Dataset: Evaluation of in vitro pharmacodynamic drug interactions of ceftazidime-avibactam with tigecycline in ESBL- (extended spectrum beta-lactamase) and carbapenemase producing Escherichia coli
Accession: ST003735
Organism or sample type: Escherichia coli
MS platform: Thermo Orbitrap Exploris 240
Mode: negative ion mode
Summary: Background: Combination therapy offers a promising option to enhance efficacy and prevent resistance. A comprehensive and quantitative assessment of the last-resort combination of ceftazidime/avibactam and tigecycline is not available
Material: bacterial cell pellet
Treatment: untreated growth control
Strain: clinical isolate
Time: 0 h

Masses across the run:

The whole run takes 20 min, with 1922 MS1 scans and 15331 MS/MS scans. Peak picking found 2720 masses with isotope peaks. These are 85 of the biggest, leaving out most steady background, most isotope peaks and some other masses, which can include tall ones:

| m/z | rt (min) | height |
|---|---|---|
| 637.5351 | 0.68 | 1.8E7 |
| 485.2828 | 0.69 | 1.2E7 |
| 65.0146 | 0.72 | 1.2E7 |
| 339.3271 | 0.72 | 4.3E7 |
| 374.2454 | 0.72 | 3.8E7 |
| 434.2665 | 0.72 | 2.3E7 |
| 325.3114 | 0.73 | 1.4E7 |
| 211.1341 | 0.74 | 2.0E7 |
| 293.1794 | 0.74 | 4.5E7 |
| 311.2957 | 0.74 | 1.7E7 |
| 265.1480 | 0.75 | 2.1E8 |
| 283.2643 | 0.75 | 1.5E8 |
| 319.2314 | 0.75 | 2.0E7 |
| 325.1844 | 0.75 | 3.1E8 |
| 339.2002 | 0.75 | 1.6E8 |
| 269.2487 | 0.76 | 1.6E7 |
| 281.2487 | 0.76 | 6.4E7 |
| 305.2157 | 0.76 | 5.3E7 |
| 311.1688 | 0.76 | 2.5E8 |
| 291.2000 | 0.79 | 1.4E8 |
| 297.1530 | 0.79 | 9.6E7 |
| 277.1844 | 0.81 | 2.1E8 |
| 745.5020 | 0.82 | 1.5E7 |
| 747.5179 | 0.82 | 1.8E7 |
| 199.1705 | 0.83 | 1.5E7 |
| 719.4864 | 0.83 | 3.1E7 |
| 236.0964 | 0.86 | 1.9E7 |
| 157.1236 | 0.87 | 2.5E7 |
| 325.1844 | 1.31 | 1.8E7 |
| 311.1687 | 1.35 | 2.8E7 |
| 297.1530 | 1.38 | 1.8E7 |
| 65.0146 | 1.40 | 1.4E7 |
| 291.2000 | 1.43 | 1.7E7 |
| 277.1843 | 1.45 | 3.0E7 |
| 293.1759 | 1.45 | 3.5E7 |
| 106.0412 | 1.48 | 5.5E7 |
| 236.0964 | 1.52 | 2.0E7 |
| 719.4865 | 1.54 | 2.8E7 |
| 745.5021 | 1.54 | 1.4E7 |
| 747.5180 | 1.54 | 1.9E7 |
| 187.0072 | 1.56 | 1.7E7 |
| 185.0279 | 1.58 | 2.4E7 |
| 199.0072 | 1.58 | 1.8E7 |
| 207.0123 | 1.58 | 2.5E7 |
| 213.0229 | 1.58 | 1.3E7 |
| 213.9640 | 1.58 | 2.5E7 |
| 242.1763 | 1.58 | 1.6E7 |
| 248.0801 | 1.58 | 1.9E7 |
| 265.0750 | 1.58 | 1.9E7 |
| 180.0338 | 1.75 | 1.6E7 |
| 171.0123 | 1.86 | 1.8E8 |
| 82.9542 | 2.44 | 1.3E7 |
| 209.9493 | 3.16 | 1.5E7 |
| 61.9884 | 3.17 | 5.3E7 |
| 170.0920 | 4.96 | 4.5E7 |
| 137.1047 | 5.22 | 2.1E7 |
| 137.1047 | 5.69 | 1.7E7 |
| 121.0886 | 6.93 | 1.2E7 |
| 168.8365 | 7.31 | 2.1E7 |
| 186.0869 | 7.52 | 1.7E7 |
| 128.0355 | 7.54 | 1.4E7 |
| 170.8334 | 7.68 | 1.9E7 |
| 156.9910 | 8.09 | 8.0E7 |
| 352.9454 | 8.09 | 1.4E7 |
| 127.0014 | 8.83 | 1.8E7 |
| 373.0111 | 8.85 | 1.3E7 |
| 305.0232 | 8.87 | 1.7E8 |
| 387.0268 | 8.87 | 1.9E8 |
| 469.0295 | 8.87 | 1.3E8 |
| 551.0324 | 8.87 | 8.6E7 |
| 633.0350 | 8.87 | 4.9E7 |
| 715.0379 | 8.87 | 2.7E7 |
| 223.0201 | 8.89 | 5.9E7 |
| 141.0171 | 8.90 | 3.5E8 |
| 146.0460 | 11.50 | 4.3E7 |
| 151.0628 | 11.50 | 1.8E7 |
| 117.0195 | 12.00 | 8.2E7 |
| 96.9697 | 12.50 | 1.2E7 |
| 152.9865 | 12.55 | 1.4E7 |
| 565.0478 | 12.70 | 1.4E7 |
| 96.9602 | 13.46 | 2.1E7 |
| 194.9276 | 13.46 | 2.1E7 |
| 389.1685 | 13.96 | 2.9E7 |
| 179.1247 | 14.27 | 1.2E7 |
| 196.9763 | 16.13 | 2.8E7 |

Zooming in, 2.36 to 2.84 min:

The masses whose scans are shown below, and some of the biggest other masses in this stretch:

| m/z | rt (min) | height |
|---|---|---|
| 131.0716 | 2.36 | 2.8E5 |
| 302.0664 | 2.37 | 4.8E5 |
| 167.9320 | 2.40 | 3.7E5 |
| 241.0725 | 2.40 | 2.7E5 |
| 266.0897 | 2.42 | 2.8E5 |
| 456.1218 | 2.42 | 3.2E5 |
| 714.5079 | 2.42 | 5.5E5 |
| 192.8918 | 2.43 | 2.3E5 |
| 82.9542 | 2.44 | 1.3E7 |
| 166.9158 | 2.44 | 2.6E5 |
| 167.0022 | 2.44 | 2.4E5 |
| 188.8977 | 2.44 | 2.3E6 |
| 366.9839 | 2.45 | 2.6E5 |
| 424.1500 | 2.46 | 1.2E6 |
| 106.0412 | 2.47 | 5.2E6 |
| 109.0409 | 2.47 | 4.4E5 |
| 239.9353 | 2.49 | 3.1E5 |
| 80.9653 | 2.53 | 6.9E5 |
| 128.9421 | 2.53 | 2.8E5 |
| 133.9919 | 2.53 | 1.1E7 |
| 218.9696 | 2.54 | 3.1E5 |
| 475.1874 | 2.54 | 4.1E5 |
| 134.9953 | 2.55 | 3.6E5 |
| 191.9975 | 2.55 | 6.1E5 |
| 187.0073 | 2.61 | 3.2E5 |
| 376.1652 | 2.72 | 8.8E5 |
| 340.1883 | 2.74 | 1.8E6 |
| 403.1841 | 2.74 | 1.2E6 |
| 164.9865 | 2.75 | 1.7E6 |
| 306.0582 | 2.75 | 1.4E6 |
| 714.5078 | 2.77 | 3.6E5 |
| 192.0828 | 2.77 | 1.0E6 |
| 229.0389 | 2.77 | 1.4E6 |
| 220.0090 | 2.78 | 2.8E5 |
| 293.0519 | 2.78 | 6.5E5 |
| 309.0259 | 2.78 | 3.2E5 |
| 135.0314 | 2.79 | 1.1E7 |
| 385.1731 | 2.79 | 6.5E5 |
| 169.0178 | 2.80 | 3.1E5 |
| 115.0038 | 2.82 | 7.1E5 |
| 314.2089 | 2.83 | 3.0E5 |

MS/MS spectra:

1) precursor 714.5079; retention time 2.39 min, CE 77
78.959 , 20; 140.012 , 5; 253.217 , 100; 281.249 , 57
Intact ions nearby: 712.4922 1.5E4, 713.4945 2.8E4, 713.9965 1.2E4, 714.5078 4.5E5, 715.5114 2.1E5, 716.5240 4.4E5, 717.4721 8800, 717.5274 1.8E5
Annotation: [M-H]- of PE 16:1_18:1, C39H74NO8P (rule-based lipid annotation).
Fragment ions: m/z 78.959 O3P-; m/z 140.012 C2H7NO4P-; m/z 253.217 C16H29O2-; m/z 281.249 C18H33O2-

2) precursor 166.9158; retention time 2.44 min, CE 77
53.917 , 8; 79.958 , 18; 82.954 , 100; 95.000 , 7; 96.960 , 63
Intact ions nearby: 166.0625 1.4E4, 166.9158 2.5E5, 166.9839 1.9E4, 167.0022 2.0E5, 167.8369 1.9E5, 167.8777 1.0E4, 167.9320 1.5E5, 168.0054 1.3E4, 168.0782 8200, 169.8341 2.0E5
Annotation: Likely inorganic or metal-containing ion.

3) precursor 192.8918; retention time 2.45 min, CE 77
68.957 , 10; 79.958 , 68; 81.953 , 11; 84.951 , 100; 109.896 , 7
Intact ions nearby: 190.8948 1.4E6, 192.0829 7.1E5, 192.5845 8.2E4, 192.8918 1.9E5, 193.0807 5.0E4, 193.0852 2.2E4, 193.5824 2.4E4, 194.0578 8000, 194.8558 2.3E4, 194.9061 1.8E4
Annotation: Likely inorganic or metal-containing ion.

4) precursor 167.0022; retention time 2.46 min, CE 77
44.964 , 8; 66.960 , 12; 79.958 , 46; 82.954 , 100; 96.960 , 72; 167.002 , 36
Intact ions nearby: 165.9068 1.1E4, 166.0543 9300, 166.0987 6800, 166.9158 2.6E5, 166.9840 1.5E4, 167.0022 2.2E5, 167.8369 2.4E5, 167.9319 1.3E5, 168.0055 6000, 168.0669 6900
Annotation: Best ion formula, uncertain: C4H7O5S-. The spectrum may be mixed.
Chance of each structure for C4H8O5S [M-H]-: oxo(propoxy)methanesulfonic acid, CCCOC(=O)S(=O)(=O)O 23%; none of these 77%
Fragment ions: m/z 96.960 HO4S-; m/z 167.002 C4H7O5S- precursor

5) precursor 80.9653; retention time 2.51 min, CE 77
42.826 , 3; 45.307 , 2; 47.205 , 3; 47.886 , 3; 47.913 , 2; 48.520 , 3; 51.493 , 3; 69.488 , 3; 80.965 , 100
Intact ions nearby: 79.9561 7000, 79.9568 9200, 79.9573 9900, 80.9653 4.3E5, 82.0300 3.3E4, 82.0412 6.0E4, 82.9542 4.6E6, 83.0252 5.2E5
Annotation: Composition HO3S-; not identified further. Possibly formed in the source.

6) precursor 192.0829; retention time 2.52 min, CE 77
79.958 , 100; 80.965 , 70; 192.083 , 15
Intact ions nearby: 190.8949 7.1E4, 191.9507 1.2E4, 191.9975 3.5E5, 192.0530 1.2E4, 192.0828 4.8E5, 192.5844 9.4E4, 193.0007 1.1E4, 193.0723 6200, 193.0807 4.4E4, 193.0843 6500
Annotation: Probably not a sample metabolite as such: calcium adduct ion, CaC10H16O-.

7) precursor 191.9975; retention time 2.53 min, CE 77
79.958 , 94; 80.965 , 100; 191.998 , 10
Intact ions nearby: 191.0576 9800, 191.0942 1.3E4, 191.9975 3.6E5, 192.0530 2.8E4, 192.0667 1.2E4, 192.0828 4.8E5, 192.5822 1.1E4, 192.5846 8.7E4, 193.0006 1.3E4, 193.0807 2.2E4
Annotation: Likely formula C5H7NO5S ([M-H]-, ion C5H6NO5S-). The spectrum may be mixed.
Fragment ions: m/z 80.965 HO3S-; m/z 191.998 C5H6NO5S- precursor

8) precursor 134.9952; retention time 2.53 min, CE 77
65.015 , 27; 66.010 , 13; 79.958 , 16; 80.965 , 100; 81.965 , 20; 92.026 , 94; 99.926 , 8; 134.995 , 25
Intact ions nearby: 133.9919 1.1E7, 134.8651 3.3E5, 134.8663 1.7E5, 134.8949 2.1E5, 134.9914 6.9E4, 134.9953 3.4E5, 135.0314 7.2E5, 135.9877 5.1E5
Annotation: Composition C3H4NO3S-; not identified further. The selected precursor is its M+1 isotope peak. The spectrum may be mixed.

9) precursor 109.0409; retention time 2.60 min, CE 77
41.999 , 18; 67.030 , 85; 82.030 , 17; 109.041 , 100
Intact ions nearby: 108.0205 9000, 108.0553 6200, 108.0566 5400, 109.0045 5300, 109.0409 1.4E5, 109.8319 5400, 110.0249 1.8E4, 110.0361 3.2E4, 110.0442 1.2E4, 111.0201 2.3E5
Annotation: Likely formula C5H6N2O ([M-H]-, ion C5H5N2O-).
Chance of each structure for C5H6N2O [M-H]-: N-(1-cyanoethenyl)acetamide, C=C(C#N)NC(C)=O 9%; 1-(1H-pyrazol-4-yl)ethanone, CC(=O)c1cn[nH]c1 9%; none of these 82%
Fragment ions: m/z 41.999 CNO-; m/z 67.030 C3H3N2-; m/z 82.030 C4H4NO-; m/z 109.041 C5H5N2O- precursor

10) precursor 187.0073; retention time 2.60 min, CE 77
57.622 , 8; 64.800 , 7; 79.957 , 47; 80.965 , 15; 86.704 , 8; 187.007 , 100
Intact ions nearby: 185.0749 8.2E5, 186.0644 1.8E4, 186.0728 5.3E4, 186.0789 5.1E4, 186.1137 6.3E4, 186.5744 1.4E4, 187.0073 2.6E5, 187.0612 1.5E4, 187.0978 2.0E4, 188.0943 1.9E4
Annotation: Likely formula C7H8O4S ([M-H]-, ion C7H7O4S-). This scan alone may not settle the call.
Chance of each structure for C7H8O4S [M-H]-: o-cresol sulfate, Cc1ccccc1OS(=O)(=O)O 7%; 1-methyl-4-oxocyclohexa-2,5-diene-1-sulfonic acid, CC1(S(=O)(=O)O)C=CC(=O)C=C1 4%; 6-methyl-3-oxocyclohexa-1,5-diene-1-sulfonic acid, CC1=CCC(=O)C=C1S(=O)(=O)O 4%; none of these 85%
Fragment ions: m/z 80.965 HO3S-; m/z 187.007 C7H7O4S- precursor

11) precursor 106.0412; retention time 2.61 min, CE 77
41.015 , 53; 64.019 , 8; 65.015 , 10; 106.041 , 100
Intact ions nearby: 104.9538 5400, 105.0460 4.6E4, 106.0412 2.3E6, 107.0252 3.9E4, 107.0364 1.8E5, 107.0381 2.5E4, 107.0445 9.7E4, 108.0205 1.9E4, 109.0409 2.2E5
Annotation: Likely formula C5H5N3 ([M-H]-, ion C5H4N3-).
Chance of each structure for C5H5N3 [M-H]-: 5-ethynyl-1H-imidazol-2-amine, C#Cc1cnc(N)[nH]1 11%; CC(CC#N)=NC#N (in silico) 4%; none of these 85%
Fragment ions: m/z 64.019 C4H2N-; m/z 65.015 C3HN2-; m/z 106.041 C5H4N3- precursor

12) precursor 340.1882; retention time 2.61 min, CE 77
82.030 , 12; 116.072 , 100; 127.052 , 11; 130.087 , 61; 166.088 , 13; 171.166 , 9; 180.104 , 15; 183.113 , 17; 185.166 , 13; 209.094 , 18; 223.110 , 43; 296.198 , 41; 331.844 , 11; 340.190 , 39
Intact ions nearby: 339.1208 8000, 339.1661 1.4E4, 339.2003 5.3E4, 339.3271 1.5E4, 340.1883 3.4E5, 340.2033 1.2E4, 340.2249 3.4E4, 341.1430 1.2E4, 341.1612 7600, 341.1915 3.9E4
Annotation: Composition C16H26N3O5-; not identified further.
Fragment ions: m/z 82.030 C4H4NO-; m/z 116.072 C5H10NO2-; m/z 127.052 C5H7N2O2-; m/z 130.087 C6H12NO2-; m/z 166.088 C9H12NO2-; m/z 180.104 C10H14NO2-; m/z 183.113 C9H15N2O2-; m/z 185.166 C10H21N2O-; m/z 209.094 C10H13N2O3-; m/z 223.110 C11H15N2O3-; m/z 296.198 C15H26N3O3-; m/z 340.190 C16H26N3O5- precursor

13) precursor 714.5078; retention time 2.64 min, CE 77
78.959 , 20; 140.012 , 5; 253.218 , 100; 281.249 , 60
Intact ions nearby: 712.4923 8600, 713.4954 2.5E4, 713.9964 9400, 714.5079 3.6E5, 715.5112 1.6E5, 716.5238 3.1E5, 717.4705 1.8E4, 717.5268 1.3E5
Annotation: phosphatidylethanolamine; PE 16:1_18:1; C39H74NO8P; [M-H]-.
Fragment ions: m/z 78.959 O3P-; m/z 140.012 C2H7NO4P-; m/z 253.218 C16H29O2-; m/z 281.249 C18H33O2-

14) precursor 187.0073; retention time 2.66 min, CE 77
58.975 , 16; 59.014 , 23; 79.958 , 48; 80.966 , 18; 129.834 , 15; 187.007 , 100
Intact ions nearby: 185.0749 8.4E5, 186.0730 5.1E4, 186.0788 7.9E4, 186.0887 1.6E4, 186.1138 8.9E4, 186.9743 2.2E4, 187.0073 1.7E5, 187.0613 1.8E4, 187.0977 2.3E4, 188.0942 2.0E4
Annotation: Likely formula C7H8O4S ([M-H]-, ion C7H7O4S-).
Chance of each structure for C7H8O4S [M-H]-: o-cresol sulfate, Cc1ccccc1OS(=O)(=O)O 8%; 1-methyl-4-oxocyclohexa-2,5-diene-1-sulfonic acid, CC1(S(=O)(=O)O)C=CC(=O)C=C1 5%; 6-methyl-3-oxocyclohexa-1,5-diene-1-sulfonic acid, CC1=CCC(=O)C=C1S(=O)(=O)O 5%; none of these 82%
Fragment ions: m/z 59.014 C2H3O2-; m/z 80.966 HO3S-; m/z 187.007 C7H7O4S- precursor

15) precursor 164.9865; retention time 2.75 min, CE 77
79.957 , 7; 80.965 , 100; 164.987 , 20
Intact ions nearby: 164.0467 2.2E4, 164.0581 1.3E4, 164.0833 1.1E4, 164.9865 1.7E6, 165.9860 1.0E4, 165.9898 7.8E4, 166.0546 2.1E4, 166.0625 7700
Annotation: Likely formula C4H6O5S ([M-H]-, ion C4H5O5S-).
Chance of each structure for C4H6O5S [M-H]-: 5-oxooxolane-3-sulfonic acid, O=C1CC(S(=O)(=O)O)CO1 20%; 5-oxooxolane-2-sulfonic acid, O=C1CCC(S(=O)(=O)O)O1 10%; 2-oxooxolane-3-sulfonic acid, O=C1OCCC1S(=O)(=O)O 4%; none of these 66%
Fragment ions: m/z 80.965 HO3S-; m/z 164.987 C4H5O5S- precursor

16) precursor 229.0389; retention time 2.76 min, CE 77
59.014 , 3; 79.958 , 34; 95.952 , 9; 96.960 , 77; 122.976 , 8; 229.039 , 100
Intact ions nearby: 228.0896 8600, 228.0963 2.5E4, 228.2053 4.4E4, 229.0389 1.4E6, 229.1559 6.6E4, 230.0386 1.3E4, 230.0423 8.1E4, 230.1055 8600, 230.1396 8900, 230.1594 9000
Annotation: Probably not a sample metabolite as such: calcium adduct ion, CaC8H13O5-.

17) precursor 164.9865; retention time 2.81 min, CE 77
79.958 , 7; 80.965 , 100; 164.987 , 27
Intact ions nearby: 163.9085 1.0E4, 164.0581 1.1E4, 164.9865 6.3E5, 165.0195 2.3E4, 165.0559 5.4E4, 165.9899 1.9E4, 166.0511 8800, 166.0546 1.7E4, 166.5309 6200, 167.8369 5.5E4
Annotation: Likely formula C4H6O5S ([M-H]-, ion C4H5O5S-). This scan alone may not settle the call.
Chance of each structure for C4H6O5S [M-H]-: 5-oxooxolane-3-sulfonic acid, O=C1CC(S(=O)(=O)O)CO1 18%; 5-oxooxolane-2-sulfonic acid, O=C1CCC(S(=O)(=O)O)O1 9%; 2-oxooxolane-3-sulfonic acid, O=C1OCCC1S(=O)(=O)O 4%; none of these 69%
Fragment ions: m/z 80.965 HO3S-; m/z 164.987 C4H5O5S- precursor

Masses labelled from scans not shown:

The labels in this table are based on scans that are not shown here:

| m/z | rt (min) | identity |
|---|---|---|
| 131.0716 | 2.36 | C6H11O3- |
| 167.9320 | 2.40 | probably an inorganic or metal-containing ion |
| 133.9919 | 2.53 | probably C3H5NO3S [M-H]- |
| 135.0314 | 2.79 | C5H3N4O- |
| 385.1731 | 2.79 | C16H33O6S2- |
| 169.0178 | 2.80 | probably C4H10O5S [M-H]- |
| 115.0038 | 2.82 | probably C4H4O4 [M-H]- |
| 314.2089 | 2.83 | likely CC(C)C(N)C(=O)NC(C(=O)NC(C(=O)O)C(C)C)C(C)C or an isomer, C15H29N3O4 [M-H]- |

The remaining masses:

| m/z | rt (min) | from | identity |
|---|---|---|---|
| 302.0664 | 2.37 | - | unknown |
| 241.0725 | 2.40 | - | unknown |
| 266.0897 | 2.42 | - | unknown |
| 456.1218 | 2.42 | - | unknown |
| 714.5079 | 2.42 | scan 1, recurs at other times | PE 16:1_18:1, C39H74NO8P [M-H]- (perhaps background, or a peak's tail) |
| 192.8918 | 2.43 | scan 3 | probably an inorganic or metal-containing ion |
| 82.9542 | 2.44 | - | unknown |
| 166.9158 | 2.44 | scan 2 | probably an inorganic or metal-containing ion |
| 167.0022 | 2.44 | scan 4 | tentatively C4H7O5S- (the spectrum may be mixed) |
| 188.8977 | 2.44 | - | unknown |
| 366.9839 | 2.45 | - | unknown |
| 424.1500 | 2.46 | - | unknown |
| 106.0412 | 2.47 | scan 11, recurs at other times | probably C5H5N3 [M-H]- (perhaps background, or a peak's tail) |
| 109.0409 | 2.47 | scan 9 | probably C5H6N2O [M-H]- |
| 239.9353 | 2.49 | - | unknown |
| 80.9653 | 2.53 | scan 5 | probably HO3S- |
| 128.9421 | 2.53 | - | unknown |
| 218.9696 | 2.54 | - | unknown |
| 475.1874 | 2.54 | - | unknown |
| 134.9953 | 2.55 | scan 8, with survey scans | probably an isotope peak of 133.9919 |
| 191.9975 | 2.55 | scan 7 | probably C5H7NO5S [M-H]- (the spectrum may be mixed) |
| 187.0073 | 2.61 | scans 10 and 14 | probably C7H8O4S [M-H]- |
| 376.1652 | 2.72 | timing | probably [M+Cl]- of the molecule that gives 340.1883 (C16H27N3O5) |
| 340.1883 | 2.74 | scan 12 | C16H26N3O5-, which with 376.1652 and 403.1841 fits [M-H]- of C16H27N3O5 |
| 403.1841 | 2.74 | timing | probably [M+NO3]- of the molecule that gives 340.1883 (C16H27N3O5) |
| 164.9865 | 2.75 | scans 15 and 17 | probably C4H6O5S [M-H]- |
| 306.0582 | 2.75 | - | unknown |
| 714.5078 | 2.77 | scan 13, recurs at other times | PE 16:1_18:1, C39H74NO8P [M-H]- (perhaps background, or a peak's tail) |
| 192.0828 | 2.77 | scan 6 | probably a calcium adduct ion |
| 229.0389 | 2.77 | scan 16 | probably a calcium adduct ion |
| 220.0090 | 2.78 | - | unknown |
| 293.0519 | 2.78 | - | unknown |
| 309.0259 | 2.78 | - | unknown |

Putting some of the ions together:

- At 2.74 min, 3 masses probably come from one molecule, C16H27N3O5: 340.1883 [M-H]-, 376.1652 [M+Cl]- and 403.1841 [M+NO3]-.